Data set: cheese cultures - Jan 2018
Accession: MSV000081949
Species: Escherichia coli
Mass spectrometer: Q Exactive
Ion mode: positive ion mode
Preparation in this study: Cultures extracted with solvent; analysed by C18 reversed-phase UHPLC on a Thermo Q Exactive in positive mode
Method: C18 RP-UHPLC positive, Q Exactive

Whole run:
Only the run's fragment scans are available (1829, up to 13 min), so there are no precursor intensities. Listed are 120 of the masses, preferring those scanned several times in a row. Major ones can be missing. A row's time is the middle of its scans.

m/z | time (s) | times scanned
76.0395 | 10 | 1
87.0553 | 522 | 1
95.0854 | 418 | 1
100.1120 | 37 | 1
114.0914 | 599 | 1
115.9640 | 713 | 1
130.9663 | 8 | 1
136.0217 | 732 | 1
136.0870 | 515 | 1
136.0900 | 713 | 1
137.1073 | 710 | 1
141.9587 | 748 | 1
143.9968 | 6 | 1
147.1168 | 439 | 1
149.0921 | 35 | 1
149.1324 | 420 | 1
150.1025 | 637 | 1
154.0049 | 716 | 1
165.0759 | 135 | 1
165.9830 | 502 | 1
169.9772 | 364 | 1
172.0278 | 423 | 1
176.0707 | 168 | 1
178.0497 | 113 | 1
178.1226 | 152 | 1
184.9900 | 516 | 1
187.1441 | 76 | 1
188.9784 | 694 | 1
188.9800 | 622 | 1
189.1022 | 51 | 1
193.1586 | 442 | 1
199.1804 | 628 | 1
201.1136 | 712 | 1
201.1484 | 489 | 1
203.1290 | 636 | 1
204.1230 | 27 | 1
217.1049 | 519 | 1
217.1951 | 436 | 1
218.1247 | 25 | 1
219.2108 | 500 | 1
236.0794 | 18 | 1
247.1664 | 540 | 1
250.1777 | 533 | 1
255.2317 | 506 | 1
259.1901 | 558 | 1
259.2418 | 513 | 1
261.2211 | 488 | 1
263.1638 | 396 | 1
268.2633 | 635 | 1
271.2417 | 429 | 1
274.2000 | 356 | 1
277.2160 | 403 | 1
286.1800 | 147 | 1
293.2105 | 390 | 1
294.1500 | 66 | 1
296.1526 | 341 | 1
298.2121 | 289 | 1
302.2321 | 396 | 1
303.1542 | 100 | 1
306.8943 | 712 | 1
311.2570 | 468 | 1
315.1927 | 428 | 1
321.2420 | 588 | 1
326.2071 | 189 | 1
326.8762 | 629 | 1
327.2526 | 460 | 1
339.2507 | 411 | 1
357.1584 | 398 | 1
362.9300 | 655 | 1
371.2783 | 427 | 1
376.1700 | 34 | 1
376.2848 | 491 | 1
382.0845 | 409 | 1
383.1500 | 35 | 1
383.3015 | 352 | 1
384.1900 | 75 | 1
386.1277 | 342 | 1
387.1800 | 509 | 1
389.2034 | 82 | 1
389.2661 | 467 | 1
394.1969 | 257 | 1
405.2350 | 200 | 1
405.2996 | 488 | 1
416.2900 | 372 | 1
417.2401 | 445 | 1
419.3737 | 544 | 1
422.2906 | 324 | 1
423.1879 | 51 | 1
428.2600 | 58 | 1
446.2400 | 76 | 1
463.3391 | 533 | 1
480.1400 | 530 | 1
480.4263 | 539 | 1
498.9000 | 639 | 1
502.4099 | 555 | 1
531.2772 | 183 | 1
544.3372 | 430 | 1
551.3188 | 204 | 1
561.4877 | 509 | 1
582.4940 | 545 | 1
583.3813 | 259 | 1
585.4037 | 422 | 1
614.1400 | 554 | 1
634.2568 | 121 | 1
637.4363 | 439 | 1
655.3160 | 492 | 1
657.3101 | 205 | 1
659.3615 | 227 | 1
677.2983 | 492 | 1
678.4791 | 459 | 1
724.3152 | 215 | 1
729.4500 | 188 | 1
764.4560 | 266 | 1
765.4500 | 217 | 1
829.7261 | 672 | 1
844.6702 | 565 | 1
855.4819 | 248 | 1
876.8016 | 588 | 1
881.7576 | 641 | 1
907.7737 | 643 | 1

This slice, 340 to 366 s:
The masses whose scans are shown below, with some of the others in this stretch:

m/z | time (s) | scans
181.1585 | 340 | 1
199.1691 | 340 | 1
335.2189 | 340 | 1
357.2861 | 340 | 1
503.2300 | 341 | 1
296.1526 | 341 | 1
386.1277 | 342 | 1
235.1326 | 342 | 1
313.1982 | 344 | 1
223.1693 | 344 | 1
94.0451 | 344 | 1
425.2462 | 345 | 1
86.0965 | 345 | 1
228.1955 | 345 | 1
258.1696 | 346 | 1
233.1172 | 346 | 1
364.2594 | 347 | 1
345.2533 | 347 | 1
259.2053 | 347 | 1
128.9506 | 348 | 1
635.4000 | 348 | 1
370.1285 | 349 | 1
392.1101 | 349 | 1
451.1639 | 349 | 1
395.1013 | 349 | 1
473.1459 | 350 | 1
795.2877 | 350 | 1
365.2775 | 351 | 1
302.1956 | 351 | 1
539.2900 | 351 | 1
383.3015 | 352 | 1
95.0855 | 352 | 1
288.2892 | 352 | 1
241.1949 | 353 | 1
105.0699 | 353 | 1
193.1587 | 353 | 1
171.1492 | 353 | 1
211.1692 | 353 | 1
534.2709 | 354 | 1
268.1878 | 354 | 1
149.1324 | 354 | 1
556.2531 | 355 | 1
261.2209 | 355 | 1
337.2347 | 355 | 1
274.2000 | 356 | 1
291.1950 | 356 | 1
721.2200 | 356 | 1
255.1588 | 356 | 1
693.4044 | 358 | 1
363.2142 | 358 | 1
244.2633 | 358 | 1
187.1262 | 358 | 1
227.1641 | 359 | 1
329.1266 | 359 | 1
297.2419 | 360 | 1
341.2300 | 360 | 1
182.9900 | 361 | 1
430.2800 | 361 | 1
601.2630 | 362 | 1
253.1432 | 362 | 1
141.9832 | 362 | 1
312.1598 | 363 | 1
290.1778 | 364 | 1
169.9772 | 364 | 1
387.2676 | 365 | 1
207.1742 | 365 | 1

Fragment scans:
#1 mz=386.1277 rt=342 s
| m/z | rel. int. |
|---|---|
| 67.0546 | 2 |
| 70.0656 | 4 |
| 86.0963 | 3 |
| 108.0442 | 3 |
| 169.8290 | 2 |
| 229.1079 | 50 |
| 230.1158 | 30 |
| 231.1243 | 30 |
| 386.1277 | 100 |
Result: C18H20N5O3S+; most likely C18H19N5O3S as [M+H]+. No structure assigned. Class: Benzene and substituted derivatives.
Structure candidates for C18H19N5O3S [M+H]+, most likely first: Nc1ccc(S(=O)(=O)Nc2nc3ccccc3nc2N2CCOCC2)cc1, p=11% | not listed, p=89%
Peaks: 386.1277 = C18H20N5O3S+ precursor | 231.1243 = C12H15N4O+ | 230.1158 = C12H14N4O+• | 229.1079 = C12H13N4O+ | 108.0442 = C6H6NO+ | 86.0963 = C5H12N+ | 70.0656 = C4H8N+ | 67.0546 = C5H7+

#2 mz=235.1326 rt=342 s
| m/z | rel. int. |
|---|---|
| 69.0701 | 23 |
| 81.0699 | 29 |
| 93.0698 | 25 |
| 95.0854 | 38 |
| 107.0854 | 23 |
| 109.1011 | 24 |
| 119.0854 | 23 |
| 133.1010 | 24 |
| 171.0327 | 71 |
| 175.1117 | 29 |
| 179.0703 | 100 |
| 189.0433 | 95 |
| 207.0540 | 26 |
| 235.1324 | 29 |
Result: The ion is C14H19O3+.
Peaks: 235.1324 = C14H19O3+ precursor | 179.0703 = C10H11O3+ (loss of C4H8) | 175.1117 = C12H15O+ (loss of C2H4O2) | 133.1010 = C10H13+ | 119.0854 = C9H11+ | 109.1011 = C8H13+ | 107.0854 = C8H11+ | 95.0854 = C7H11+ | 93.0698 = C7H9+ | 81.0699 = C6H9+ | 69.0701 = C5H9+

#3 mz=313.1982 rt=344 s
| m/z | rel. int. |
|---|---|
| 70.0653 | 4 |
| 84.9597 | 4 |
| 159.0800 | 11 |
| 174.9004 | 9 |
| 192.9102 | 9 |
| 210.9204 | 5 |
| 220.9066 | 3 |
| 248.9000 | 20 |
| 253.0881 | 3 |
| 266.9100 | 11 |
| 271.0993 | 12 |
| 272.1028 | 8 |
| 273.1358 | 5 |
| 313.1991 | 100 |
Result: Fragments with one fitting formula: 70.0653 C4H8N+. Often a marker: 70.0653 (proline immonium); isomers are possible.

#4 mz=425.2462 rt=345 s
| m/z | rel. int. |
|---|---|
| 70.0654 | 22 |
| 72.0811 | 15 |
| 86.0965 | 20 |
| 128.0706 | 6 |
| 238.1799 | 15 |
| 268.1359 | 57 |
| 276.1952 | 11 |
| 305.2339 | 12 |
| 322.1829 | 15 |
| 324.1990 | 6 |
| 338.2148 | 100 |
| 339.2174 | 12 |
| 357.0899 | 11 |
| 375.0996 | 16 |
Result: Ranked ion formulas (unconfirmed): C22H37N2O4S+, score 0.57. If right, neutral C22H36N2O4S, [M+H]+. Under C22H37N2O4S+: assigned product ions: 338.2148 C19H32NO2S+, 324.1990 C18H30NO2S+, 322.1829 C18H28NO2S+, 276.1952 C17H26NO2+, 268.1359 C14H22NO2S+, 238.1799 C14H24NO2+, 128.0706 C6H10NO2+, 86.0965 C5H12N+, 72.0811 C4H10N+, 70.0654 C4H8N+.

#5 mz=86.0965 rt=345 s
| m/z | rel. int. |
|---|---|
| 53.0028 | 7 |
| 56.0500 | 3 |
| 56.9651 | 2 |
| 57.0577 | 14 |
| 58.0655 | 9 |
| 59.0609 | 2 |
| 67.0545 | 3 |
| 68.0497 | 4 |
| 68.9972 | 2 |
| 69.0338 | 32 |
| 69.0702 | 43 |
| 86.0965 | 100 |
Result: C5H12N+; most likely C5H11N as [M+H]+. No structure assigned.
Structure candidates for C5H11N [M+H]+, most likely first: pentan-2-imine, CCCC(C)=N, p=15% | Piperidine, C1CCNCC1, p=10% | not listed, p=75%
Peaks: 86.0965 = C5H12N+ precursor | 69.0702 = C5H9+ (loss of NH3) | 58.0655 = C3H8N+ (loss of C2H4) | 56.0500 = C3H6N+ (loss of C2H6)

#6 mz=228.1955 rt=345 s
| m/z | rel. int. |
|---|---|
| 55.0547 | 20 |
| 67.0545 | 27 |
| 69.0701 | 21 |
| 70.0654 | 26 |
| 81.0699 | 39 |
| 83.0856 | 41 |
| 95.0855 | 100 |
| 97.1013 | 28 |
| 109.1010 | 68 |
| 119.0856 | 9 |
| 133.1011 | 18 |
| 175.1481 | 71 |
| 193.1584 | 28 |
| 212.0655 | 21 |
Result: The ion is C13H26NO2+. Class: Fatty Acyls.
Peaks: 193.1584 = C13H21O+ (loss of H2O + NH3) | 175.1481 = C13H19+ (loss of 2 H2O + NH3) | 133.1011 = C10H13+ | 119.0856 = C9H11+ | 109.1010 = C8H13+ | 97.1013 = C7H13+ | 95.0855 = C7H11+ | 83.0856 = C6H11+ | 81.0699 = C6H9+ | 70.0654 = C4H8N+ | 69.0701 = C5H9+ | 67.0545 = C5H7+ | 55.0547 = C4H7+

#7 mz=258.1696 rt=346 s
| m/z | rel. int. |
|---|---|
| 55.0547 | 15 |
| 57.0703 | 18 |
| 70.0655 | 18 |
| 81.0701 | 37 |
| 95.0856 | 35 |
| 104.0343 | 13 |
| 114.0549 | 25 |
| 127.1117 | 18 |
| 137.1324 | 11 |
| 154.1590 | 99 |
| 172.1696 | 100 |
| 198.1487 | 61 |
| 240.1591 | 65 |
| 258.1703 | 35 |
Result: The ion is C13H24NO4+.
Peaks: 258.1703 = C13H24NO4+ precursor | 240.1591 = C13H22NO3+ (loss of H2O) | 198.1487 = C11H20NO2+ (loss of C2H4O2) | 172.1696 = C10H22NO+ (loss of C3H2O3) | 154.1590 = C10H20N+ | 137.1324 = C10H17+ | 127.1117 = C8H15O+ | 114.0549 = C5H8NO2+ | 104.0343 = C3H6NO3+ | 95.0856 = C7H11+ | 81.0701 = C6H9+ | 70.0655 = C4H8N+ | 57.0703 = C4H9+ | 55.0547 = C4H7+

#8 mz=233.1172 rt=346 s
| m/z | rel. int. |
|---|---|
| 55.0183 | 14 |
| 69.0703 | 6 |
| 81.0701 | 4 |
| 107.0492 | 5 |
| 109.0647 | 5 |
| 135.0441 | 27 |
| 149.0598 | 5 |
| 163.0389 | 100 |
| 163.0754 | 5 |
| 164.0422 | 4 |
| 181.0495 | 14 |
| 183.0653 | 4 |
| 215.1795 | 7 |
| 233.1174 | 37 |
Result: The ion is C14H17O3+.
Peaks: 233.1174 = C14H17O3+ precursor | 163.0754 = C10H11O2+ (loss of C4H6O) | 163.0389 = C9H7O3+ (loss of C5H10) | 149.0598 = C9H9O2+ (loss of C5H8O) | 135.0441 = C8H7O2+ (loss of C6H10O) | 109.0647 = C7H9O+ | 107.0492 = C7H7O+ | 81.0701 = C6H9+ | 69.0703 = C5H9+ | 55.0183 = C3H3O+

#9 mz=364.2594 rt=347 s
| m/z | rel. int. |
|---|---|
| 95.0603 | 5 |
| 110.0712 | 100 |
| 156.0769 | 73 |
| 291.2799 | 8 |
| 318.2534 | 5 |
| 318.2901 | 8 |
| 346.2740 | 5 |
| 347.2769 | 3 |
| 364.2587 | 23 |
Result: A weak lead: FA 14:1 amide of histidine, C20H33N3O3, [M+H]+.
Peaks: 364.2587 = C20H34N3O3+ precursor | 318.2534 = C19H32N3O+ (loss of CH2O2) | 156.0769 = C6H10N3O2+ | 110.0712 = C5H8N3+ | 95.0603 = C5H7N2+

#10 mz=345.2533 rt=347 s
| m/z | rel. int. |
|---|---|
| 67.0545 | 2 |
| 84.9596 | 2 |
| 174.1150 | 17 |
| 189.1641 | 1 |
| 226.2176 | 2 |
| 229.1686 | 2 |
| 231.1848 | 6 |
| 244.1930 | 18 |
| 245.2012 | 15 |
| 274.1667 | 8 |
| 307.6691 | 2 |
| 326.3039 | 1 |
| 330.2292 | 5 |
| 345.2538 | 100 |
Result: C21H33N2O2+; most likely C21H32N2O2 as [M+H]+. No structure assigned.
Peaks: 345.2538 = C21H33N2O2+ precursor | 330.2292 = C20H30N2O2+• | 274.1667 = C16H22N2O2+• | 245.2012 = C16H25N2+ | 244.1930 = C16H24N2+• | 231.1848 = C15H23N2+ | 189.1641 = C14H21+ | 174.1150 = C11H14N2+• | 67.0545 = C5H7+

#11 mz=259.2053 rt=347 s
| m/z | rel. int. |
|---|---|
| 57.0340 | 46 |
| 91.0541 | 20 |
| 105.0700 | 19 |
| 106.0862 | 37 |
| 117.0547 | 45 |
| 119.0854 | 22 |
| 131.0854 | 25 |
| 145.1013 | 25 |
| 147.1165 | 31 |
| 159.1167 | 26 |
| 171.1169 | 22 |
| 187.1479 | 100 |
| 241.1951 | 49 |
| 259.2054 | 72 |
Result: The ion is C18H27O+.
Peaks: 259.2054 = C18H27O+ precursor | 241.1951 = C18H25+ (loss of H2O) | 187.1479 = C14H19+ (loss of C4H8O) | 171.1169 = C13H15+ (loss of C5H12O) | 159.1167 = C12H15+ | 147.1165 = C11H15+ | 145.1013 = C11H13+ | 131.0854 = C10H11+ | 119.0854 = C9H11+ | 105.0700 = C8H9+ | 91.0541 = C7H7+ | 57.0340 = C3H5O+

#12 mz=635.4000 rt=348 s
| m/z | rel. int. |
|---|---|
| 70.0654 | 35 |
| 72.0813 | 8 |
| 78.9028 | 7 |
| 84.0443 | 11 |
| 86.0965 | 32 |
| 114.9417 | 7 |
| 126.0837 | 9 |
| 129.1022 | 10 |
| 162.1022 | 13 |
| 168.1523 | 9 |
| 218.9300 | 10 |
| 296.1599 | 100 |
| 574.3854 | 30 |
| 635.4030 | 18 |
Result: Fragments with one fitting formula: 162.1022 C9H12N3+, 129.1022 C6H13N2O+, 86.0965 C5H12N+, 84.0443 C4H6NO+, 72.0813 C4H10N+, 70.0654 C4H8N+. Often a marker: 86.0965 (leucine or isoleucine immonium), 70.0654 (proline immonium); isomers are possible.

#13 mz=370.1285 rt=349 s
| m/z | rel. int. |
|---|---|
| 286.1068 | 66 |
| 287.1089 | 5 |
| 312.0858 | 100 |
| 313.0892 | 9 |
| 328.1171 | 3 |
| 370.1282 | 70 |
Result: Ranked ion formulas (unconfirmed): C20H20NO6+, score 0.89. If right, neutral C20H19NO6, [M+H]+. Under C20H20NO6+: assigned product ions: 312.0858 C17H14NO5+, 286.1068 C16H16NO4+.

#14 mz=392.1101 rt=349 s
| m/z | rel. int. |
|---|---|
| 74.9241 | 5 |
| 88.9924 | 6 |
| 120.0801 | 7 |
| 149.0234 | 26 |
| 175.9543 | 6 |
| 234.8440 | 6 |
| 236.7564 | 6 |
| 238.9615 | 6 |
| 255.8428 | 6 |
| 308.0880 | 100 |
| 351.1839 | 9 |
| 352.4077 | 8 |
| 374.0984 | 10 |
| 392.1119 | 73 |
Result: Fragments with one fitting formula: 120.0801 C8H10N+. Ranked ion formulas (unconfirmed): C18H22N3O3S2+, score 0.16; C20H19NNaO6+, score 0.09.

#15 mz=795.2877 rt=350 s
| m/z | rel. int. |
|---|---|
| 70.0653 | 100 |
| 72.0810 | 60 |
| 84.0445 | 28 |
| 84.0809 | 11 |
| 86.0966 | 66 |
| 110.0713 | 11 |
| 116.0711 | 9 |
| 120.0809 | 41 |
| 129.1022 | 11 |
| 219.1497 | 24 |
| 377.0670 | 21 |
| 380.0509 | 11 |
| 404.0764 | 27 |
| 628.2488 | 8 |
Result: Fragments with one fitting formula: 129.1022 C6H13N2O+, 120.0809 C8H10N+, 116.0711 C5H10NO2+, 110.0713 C5H8N3+, 86.0966 C5H12N+, 84.0809 C5H10N+, 84.0445 C4H6NO+, 72.0810 C4H10N+, 70.0653 C4H8N+. Often a marker: 120.0809 (phenylalanine immonium), 86.0966 (leucine or isoleucine immonium), 84.0445 (glutamate or glutamine fragment); isomers are possible.

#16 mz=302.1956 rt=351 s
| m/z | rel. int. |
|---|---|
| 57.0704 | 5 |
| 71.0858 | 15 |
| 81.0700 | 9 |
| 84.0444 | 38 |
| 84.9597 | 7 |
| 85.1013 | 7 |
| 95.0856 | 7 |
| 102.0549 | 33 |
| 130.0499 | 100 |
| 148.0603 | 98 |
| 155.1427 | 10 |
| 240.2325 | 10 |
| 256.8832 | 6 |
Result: Level 2: Glu-C10:0 | C15H27NO5 | [M+H]+ | CCCCCCCCCC(=O)NC(CCC(=O)O)C(=O)O.
Peaks: 155.1427 = C10H19O+ from *C(=O)CCCCCCCCC | 148.0603 = C5H10NO4+ from *NC(CCC(=O)O)C(=O)O | 130.0499 = C5H8NO3+ | 102.0549 = C4H8NO2+ | 95.0856 = C7H11+ | 85.1013 = C6H13+ from *CCCCCC | 84.0444 = C4H6NO+ | 81.0700 = C6H9+ | 71.0858 = C5H11+ from *CCCCC | 57.0704 = C4H9+ from *CCCC

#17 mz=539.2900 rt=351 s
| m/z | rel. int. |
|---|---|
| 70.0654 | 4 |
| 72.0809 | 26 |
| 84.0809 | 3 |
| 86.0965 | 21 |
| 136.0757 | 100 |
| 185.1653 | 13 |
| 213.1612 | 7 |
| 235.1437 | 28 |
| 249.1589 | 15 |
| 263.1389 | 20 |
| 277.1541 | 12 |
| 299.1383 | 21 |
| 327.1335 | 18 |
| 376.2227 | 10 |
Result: Fragments with one fitting formula: 136.0757 C8H10NO+, 86.0965 C5H12N+, 72.0809 C4H10N+. Often a marker: 136.0757 (tyrosine immonium), 86.0965 (leucine or isoleucine immonium); isomers are possible. Ranked ion formulas (unconfirmed): C26H43N4O6S+, score 0.17.

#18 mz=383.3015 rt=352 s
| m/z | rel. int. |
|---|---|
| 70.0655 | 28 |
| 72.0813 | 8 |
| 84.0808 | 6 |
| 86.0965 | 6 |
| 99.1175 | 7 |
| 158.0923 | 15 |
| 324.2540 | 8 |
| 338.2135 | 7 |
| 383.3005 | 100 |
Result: Best ion formula, uncertain: C20H39N4O3+. This ion alone may not settle the call.
Peaks: 383.3005 = C20H39N4O3+ precursor | 324.2540 = C19H34NO3+ (loss of CH5N3) | 158.0923 = C6H12N3O2+ | 99.1175 = C7H15+ | 86.0965 = C5H12N+ | 84.0808 = C5H10N+ | 72.0813 = C4H10N+ | 70.0655 = C4H8N+

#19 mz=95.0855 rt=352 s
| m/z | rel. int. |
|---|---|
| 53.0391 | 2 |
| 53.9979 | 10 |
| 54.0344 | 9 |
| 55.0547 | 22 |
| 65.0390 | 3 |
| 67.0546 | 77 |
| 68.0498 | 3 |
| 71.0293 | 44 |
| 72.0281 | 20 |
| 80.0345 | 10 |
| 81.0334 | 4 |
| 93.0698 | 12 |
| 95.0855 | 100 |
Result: Best ion formula, uncertain: C7H11+. Possibly formed in the source.

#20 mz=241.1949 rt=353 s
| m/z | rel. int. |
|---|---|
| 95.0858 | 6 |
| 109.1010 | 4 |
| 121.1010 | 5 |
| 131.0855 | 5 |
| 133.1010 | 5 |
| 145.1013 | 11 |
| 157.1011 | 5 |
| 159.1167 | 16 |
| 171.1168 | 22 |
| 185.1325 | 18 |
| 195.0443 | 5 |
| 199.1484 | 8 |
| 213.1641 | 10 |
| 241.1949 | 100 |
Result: The ion is C18H25+.
Peaks: 241.1949 = C18H25+ precursor | 213.1641 = C16H21+ (loss of C2H4) | 199.1484 = C15H19+ (loss of C3H6) | 185.1325 = C14H17+ (loss of C4H8) | 171.1168 = C13H15+ (loss of C5H10) | 159.1167 = C12H15+ (loss of C6H10) | 157.1011 = C12H13+ (loss of C6H12) | 145.1013 = C11H13+ (loss of C7H12) | 133.1010 = C10H13+ | 131.0855 = C10H11+ | 121.1010 = C9H13+ | 109.1010 = C8H13+ | 95.0858 = C7H11+

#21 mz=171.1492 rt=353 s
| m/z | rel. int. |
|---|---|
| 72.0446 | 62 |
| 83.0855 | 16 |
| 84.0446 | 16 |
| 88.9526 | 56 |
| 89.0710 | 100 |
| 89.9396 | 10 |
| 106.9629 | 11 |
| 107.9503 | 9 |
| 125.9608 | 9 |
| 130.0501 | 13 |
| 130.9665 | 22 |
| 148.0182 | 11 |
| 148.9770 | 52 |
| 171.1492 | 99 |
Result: The ion is C9H19N2O+.
Structure candidates for C9H18N2O [M+H]+, most likely first: 3-Cyclohexyl-1,1-dimethylurea, CN(C)C(=O)NC1CCCCC1, p=37% | not listed, p=63%
Peaks: 171.1492 = C9H19N2O+ precursor | 89.0710 = C3H9N2O+ (loss of C6H10) | 84.0446 = C4H6NO+ (loss of C5H13N) | 83.0855 = C6H11+ (loss of C3H8N2O) | 72.0446 = C3H6NO+ (loss of C6H13N)

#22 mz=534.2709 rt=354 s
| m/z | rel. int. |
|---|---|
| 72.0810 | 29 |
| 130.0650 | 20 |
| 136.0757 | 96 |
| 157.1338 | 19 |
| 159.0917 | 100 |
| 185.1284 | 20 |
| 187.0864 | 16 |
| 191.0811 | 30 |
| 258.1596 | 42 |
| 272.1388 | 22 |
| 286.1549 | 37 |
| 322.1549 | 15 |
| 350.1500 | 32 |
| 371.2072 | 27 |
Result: C29H36N5O5+; most likely C29H35N5O5 as [M+H]+. No structure assigned. Class: Carboxylic acids and derivatives.
Peaks: 371.2072 = C20H27N4O3+ | 350.1500 = C20H20N3O3+ | 322.1549 = C19H20N3O2+ | 286.1549 = C16H20N3O2+ | 272.1388 = C15H18N3O2+ | 258.1596 = C15H20N3O+ | 191.0811 = C10H11N2O2+ | 187.0864 = C11H11N2O+ | 185.1284 = C9H17N2O2+ | 159.0917 = C10H11N2+ | 157.1338 = C8H17N2O+ | 136.0757 = C8H10NO+ | 130.0650 = C9H8N+ | 72.0810 = C4H10N+

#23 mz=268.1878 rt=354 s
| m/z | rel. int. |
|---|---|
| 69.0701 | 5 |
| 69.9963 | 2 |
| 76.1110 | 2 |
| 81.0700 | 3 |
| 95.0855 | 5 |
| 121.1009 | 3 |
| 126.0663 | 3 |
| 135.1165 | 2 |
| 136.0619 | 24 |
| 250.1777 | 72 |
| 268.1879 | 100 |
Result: Mass differences fit H2O to 250.1777. Fragments with one fitting formula: 136.0619 C5H6N5+, 69.0701 C5H9+. Often a marker: 136.0619 (protonated adenine); isomers are possible.

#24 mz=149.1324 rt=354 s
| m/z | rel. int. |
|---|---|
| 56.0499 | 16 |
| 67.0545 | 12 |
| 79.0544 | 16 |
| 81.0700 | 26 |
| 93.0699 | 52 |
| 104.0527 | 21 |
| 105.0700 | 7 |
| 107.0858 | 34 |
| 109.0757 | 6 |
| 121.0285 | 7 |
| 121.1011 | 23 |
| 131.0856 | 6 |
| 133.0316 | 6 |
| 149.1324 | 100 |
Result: The ion is C11H17+.
Peaks: 149.1324 = C11H17+ precursor | 121.1011 = C9H13+ (loss of C2H4) | 107.0858 = C8H11+ (loss of C3H6) | 105.0700 = C8H9+ (loss of C3H8) | 93.0699 = C7H9+ (loss of C4H8) | 81.0700 = C6H9+ (loss of C5H8) | 79.0544 = C6H7+ (loss of C5H10) | 67.0545 = C5H7+ (loss of C6H10)

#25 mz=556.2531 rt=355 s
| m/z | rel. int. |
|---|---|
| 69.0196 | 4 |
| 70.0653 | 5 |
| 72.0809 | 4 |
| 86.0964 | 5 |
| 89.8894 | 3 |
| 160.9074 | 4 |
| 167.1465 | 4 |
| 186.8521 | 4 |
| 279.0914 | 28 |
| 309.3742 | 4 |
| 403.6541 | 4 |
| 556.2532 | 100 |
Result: Appears at about the same time as scan 22, and together they fit one molecule, C29H35N5O5, as [M+H]+ there and [M+Na]+ here. The ion is then C29H35N5NaO5+.
Peaks: 556.2532 = C29H35N5NaO5+ precursor | 279.0914 = C20H11N2+ | 86.0964 = C5H12N+ | 72.0809 = C4H10N+ | 70.0653 = C4H8N+

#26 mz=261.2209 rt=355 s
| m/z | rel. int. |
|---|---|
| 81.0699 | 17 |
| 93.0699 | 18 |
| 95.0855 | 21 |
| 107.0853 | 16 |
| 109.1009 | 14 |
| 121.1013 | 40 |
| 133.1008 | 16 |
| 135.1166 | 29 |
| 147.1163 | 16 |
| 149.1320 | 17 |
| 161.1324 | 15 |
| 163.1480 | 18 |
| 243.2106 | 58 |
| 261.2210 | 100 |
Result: A weak lead: FA 18:3, C18H30O2, [M+H-H2O]+.
Peaks: 261.2210 = C18H29O+ precursor | 243.2106 = C18H27+ (loss of H2O) | 163.1480 = C12H19+ (loss of C6H10O) | 161.1324 = C12H17+ | 149.1320 = C11H17+ | 147.1163 = C11H15+ | 135.1166 = C10H15+ | 133.1008 = C10H13+ | 121.1013 = C9H13+ | 109.1009 = C8H13+ | 107.0853 = C8H11+ | 95.0855 = C7H11+ | 93.0699 = C7H9+ | 81.0699 = C6H9+

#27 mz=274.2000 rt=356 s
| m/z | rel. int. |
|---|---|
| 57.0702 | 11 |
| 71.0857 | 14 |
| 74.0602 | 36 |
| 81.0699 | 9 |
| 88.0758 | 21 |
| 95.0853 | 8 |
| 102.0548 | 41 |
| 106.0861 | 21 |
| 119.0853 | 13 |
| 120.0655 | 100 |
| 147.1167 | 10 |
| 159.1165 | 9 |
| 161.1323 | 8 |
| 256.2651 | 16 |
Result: C14H28NO4+; most likely C14H27NO4 as [M+H]+. No structure assigned.
Structure candidates for C14H27NO4 [M+H]+, most likely first: Thr-C10:0, CCCCCCCCCC(=O)NC(C(=O)O)C(C)O (in silico), p=11% | not listed, p=89%
Peaks: 161.1323 = C12H17+ | 159.1165 = C12H15+ | 147.1167 = C11H15+ | 120.0655 = C4H10NO3+ | 119.0853 = C9H11+ | 106.0861 = C4H12NO2+ | 102.0548 = C4H8NO2+ | 95.0853 = C7H11+ | 88.0758 = C4H10NO+ | 81.0699 = C6H9+ | 74.0602 = C3H8NO+ | 71.0857 = C5H11+ | 57.0702 = C4H9+

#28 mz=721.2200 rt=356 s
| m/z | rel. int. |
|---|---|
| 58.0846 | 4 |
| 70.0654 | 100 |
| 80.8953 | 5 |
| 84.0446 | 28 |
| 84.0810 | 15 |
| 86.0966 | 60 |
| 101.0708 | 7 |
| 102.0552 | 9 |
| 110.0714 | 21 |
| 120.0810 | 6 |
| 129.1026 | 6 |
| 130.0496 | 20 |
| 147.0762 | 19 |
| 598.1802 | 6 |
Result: Fragments with one fitting formula: 147.0762 C5H11N2O3+, 130.0496 C5H8NO3+, 129.1026 C6H13N2O+, 120.0810 C8H10N+, 110.0714 C5H8N3+, 102.0552 C4H8NO2+, 101.0708 C4H9N2O+, 86.0966 C5H12N+, 84.0810 C5H10N+, 84.0446 C4H6NO+, 70.0654 C4H8N+. Often a marker: 110.0714 (histidine immonium), 86.0966 (leucine or isoleucine immonium), 84.0446 (glutamate or glutamine fragment); isomers are possible. Ranked ion formulas (unconfirmed): C31H37N4O16+, score 0.16.

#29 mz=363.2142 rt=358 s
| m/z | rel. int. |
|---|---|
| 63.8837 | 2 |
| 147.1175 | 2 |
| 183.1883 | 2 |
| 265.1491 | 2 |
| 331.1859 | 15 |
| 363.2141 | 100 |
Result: Best ion formula, uncertain: C19H32NaO5+. This scan alone may not settle the call.

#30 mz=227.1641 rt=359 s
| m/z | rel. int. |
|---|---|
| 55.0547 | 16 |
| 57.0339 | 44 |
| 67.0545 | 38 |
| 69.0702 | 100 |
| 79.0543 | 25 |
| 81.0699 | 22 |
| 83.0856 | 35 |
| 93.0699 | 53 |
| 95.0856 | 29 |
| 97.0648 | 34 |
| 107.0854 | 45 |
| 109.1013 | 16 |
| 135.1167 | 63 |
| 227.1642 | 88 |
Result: The ion is C13H23O3+.
Peaks: 227.1642 = C13H23O3+ precursor | 135.1167 = C10H15+ (loss of C3H8O3) | 109.1013 = C8H13+ | 107.0854 = C8H11+ | 97.0648 = C6H9O+ | 95.0856 = C7H11+ | 93.0699 = C7H9+ | 83.0856 = C6H11+ | 81.0699 = C6H9+ | 79.0543 = C6H7+ | 69.0702 = C5H9+ | 67.0545 = C5H7+ | 57.0339 = C3H5O+ | 55.0547 = C4H7+

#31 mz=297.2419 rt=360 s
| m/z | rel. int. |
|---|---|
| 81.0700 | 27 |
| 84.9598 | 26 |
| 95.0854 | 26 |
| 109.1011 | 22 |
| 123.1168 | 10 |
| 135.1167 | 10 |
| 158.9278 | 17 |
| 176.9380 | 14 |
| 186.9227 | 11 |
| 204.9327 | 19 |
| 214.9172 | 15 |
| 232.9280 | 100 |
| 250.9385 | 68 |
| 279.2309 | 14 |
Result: The ion is C18H33O3+. Some main peaks are unassigned, so the spectrum may be mixed.

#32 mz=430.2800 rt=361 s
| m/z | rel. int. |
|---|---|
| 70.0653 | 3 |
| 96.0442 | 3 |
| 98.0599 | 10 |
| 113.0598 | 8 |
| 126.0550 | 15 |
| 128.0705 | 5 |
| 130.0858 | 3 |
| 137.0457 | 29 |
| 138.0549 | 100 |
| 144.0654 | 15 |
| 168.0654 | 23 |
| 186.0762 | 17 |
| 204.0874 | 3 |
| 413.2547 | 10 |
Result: The ion is C22H40NO7+. Class: Organooxygen compounds.
Structure candidates for C22H41NO8 [M+H-H2O]+, most likely first: CCCCCCCCCCCC(O)CC(=O)OC1C(O)C(CO)OC(O)C1NC(C)=O, p=9% | not listed, p=91%
Peaks: 413.2547 = C22H37O7+ (loss of NH3) | 186.0762 = C8H12NO4+ | 168.0654 = C8H10NO3+ | 144.0654 = C6H10NO3+ | 138.0549 = C7H8NO2+ | 128.0705 = C6H10NO2+ | 126.0550 = C6H8NO2+ | 113.0598 = C6H9O2+ | 98.0599 = C5H8NO+

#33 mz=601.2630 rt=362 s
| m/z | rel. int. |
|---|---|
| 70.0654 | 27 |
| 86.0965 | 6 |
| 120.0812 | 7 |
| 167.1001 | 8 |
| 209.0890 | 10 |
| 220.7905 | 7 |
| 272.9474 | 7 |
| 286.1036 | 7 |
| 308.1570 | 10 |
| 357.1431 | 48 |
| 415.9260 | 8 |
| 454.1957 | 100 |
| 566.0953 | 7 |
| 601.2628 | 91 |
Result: Fragments with one fitting formula: 120.0812 C8H10N+, 86.0965 C5H12N+, 70.0654 C4H8N+. Often a marker: 70.0654 (proline immonium); isomers are possible.

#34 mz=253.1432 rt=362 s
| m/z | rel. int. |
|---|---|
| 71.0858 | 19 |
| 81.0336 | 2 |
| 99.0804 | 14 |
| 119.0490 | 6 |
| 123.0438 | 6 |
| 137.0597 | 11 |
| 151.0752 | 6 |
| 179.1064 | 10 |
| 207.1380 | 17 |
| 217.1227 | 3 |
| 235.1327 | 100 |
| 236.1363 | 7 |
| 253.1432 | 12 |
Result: C14H21O4+; most likely C14H20O4 as [M+H]+. No structure assigned.
Peaks: 253.1432 = C14H21O4+ precursor | 235.1327 = C14H19O3+ (loss of H2O) | 207.1380 = C13H19O2+ (loss of CH2O2) | 179.1064 = C11H15O2+ (loss of C3H6O2) | 151.0752 = C9H11O2+ | 137.0597 = C8H9O2+ | 123.0438 = C7H7O2+ | 119.0490 = C8H7O+ | 99.0804 = C6H11O+ | 71.0858 = C5H11+

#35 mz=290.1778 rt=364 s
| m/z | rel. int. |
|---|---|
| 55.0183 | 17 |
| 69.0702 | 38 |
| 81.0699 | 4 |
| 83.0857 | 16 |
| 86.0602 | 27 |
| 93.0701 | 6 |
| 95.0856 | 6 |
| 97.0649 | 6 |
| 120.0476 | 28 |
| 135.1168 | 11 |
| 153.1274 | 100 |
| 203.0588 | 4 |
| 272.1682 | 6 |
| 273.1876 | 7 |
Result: C14H28NO3S+; most likely C14H27NO3S as [M+H]+. No structure assigned.
Structure candidates for C14H27NO3S [M+H]+, most likely first: S-(2-acetamidoethyl) 3-hydroxydecanethioate, CCCCCCCC(O)CC(=O)SCCNC(C)=O, p=32% | S-(2-acetamidoethyl) 5-hydroxy-4,6-dimethyloctanethioate, CCC(C)C(O)C(C)CCC(=O)SCCNC(C)=O, p=4% | not listed, p=64%
Peaks: 272.1682 = C14H26NO2S+ (loss of H2O) | 153.1274 = C10H17O+ | 135.1168 = C10H15+ | 120.0476 = C4H10NOS+ | 97.0649 = C6H9O+ | 95.0856 = C7H11+ | 93.0701 = C7H9+ | 86.0602 = C4H8NO+ | 83.0857 = C6H11+ | 69.0702 = C5H9+ | 55.0183 = C3H3O+

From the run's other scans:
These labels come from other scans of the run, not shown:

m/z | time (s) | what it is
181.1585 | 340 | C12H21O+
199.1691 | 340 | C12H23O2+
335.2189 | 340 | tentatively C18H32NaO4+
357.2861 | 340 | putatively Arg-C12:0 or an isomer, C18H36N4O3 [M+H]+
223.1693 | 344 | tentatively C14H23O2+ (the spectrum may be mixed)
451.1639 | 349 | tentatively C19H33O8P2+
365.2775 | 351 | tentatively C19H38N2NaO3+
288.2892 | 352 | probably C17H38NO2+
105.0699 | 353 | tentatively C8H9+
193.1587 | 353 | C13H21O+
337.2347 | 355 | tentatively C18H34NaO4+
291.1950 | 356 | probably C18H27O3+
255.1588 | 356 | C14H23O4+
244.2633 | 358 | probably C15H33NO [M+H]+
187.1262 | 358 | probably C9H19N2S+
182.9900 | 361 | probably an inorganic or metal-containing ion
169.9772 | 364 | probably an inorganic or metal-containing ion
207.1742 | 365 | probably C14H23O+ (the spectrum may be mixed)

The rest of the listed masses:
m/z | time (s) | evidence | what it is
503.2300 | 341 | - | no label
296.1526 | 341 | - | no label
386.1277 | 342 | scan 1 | probably C18H19N5O3S [M+H]+
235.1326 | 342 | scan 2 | C14H19O3+
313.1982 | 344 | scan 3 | no label
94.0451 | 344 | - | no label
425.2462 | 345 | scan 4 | no label
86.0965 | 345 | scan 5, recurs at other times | probably C5H11N [M+H]+ (perhaps background, or a peak's tail)
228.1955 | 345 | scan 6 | C13H26NO2+
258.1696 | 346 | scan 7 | C13H24NO4+
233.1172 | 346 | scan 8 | C14H17O3+
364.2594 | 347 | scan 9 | tentatively FA 14:1 amide of histidine, C20H33N3O3 [M+H]+
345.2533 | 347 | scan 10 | probably C21H32N2O2 [M+H]+
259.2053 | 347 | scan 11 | C18H27O+
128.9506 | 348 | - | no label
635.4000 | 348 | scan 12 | no label
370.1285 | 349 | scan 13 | no label
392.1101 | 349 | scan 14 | no label
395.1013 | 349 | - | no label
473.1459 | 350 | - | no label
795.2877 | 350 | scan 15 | no label
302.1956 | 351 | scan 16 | putatively Glu-C10:0, C15H27NO5 [M+H]+
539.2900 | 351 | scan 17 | no label
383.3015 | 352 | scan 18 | tentatively C20H39N4O3+
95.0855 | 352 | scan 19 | tentatively C7H11+
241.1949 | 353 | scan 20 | C18H25+
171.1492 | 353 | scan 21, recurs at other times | C9H19N2O+ (perhaps background, or a peak's tail)
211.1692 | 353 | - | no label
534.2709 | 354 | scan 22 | probably C29H35N5O5 [M+H]+
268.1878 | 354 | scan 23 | no label
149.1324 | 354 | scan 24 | C11H17+
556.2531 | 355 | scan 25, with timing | probably [M+Na]+ of the molecule that gives 534.2709 (C29H35N5O5)
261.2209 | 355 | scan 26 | tentatively FA 18:3, C18H30O2 [M+H-H2O]+
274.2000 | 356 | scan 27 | probably C14H27NO4 [M+H]+
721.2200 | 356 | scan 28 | no label
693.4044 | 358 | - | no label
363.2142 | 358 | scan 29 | tentatively C19H32NaO5+
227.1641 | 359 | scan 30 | C13H23O3+
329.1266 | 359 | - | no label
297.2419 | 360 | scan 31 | probably C18H33O3+ (the spectrum may be mixed)
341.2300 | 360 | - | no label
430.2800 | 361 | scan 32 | C22H40NO7+
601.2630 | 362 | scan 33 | no label
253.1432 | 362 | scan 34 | probably C14H20O4 [M+H]+
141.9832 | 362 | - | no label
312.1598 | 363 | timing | probably [M+Na]+ of the molecule that gives 290.1778 (C14H27NO3S)
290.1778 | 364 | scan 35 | probably C14H27NO3S [M+H]+
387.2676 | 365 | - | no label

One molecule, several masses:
- At 354 s, 2 masses probably come from one molecule, C29H35N5O5: 534.2709 [M+H]+ and 556.2531 [M+Na]+.
- At 364 s, 2 masses probably come from one molecule, C14H27NO3S: 290.1778 [M+H]+ and 312.1598 [M+Na]+.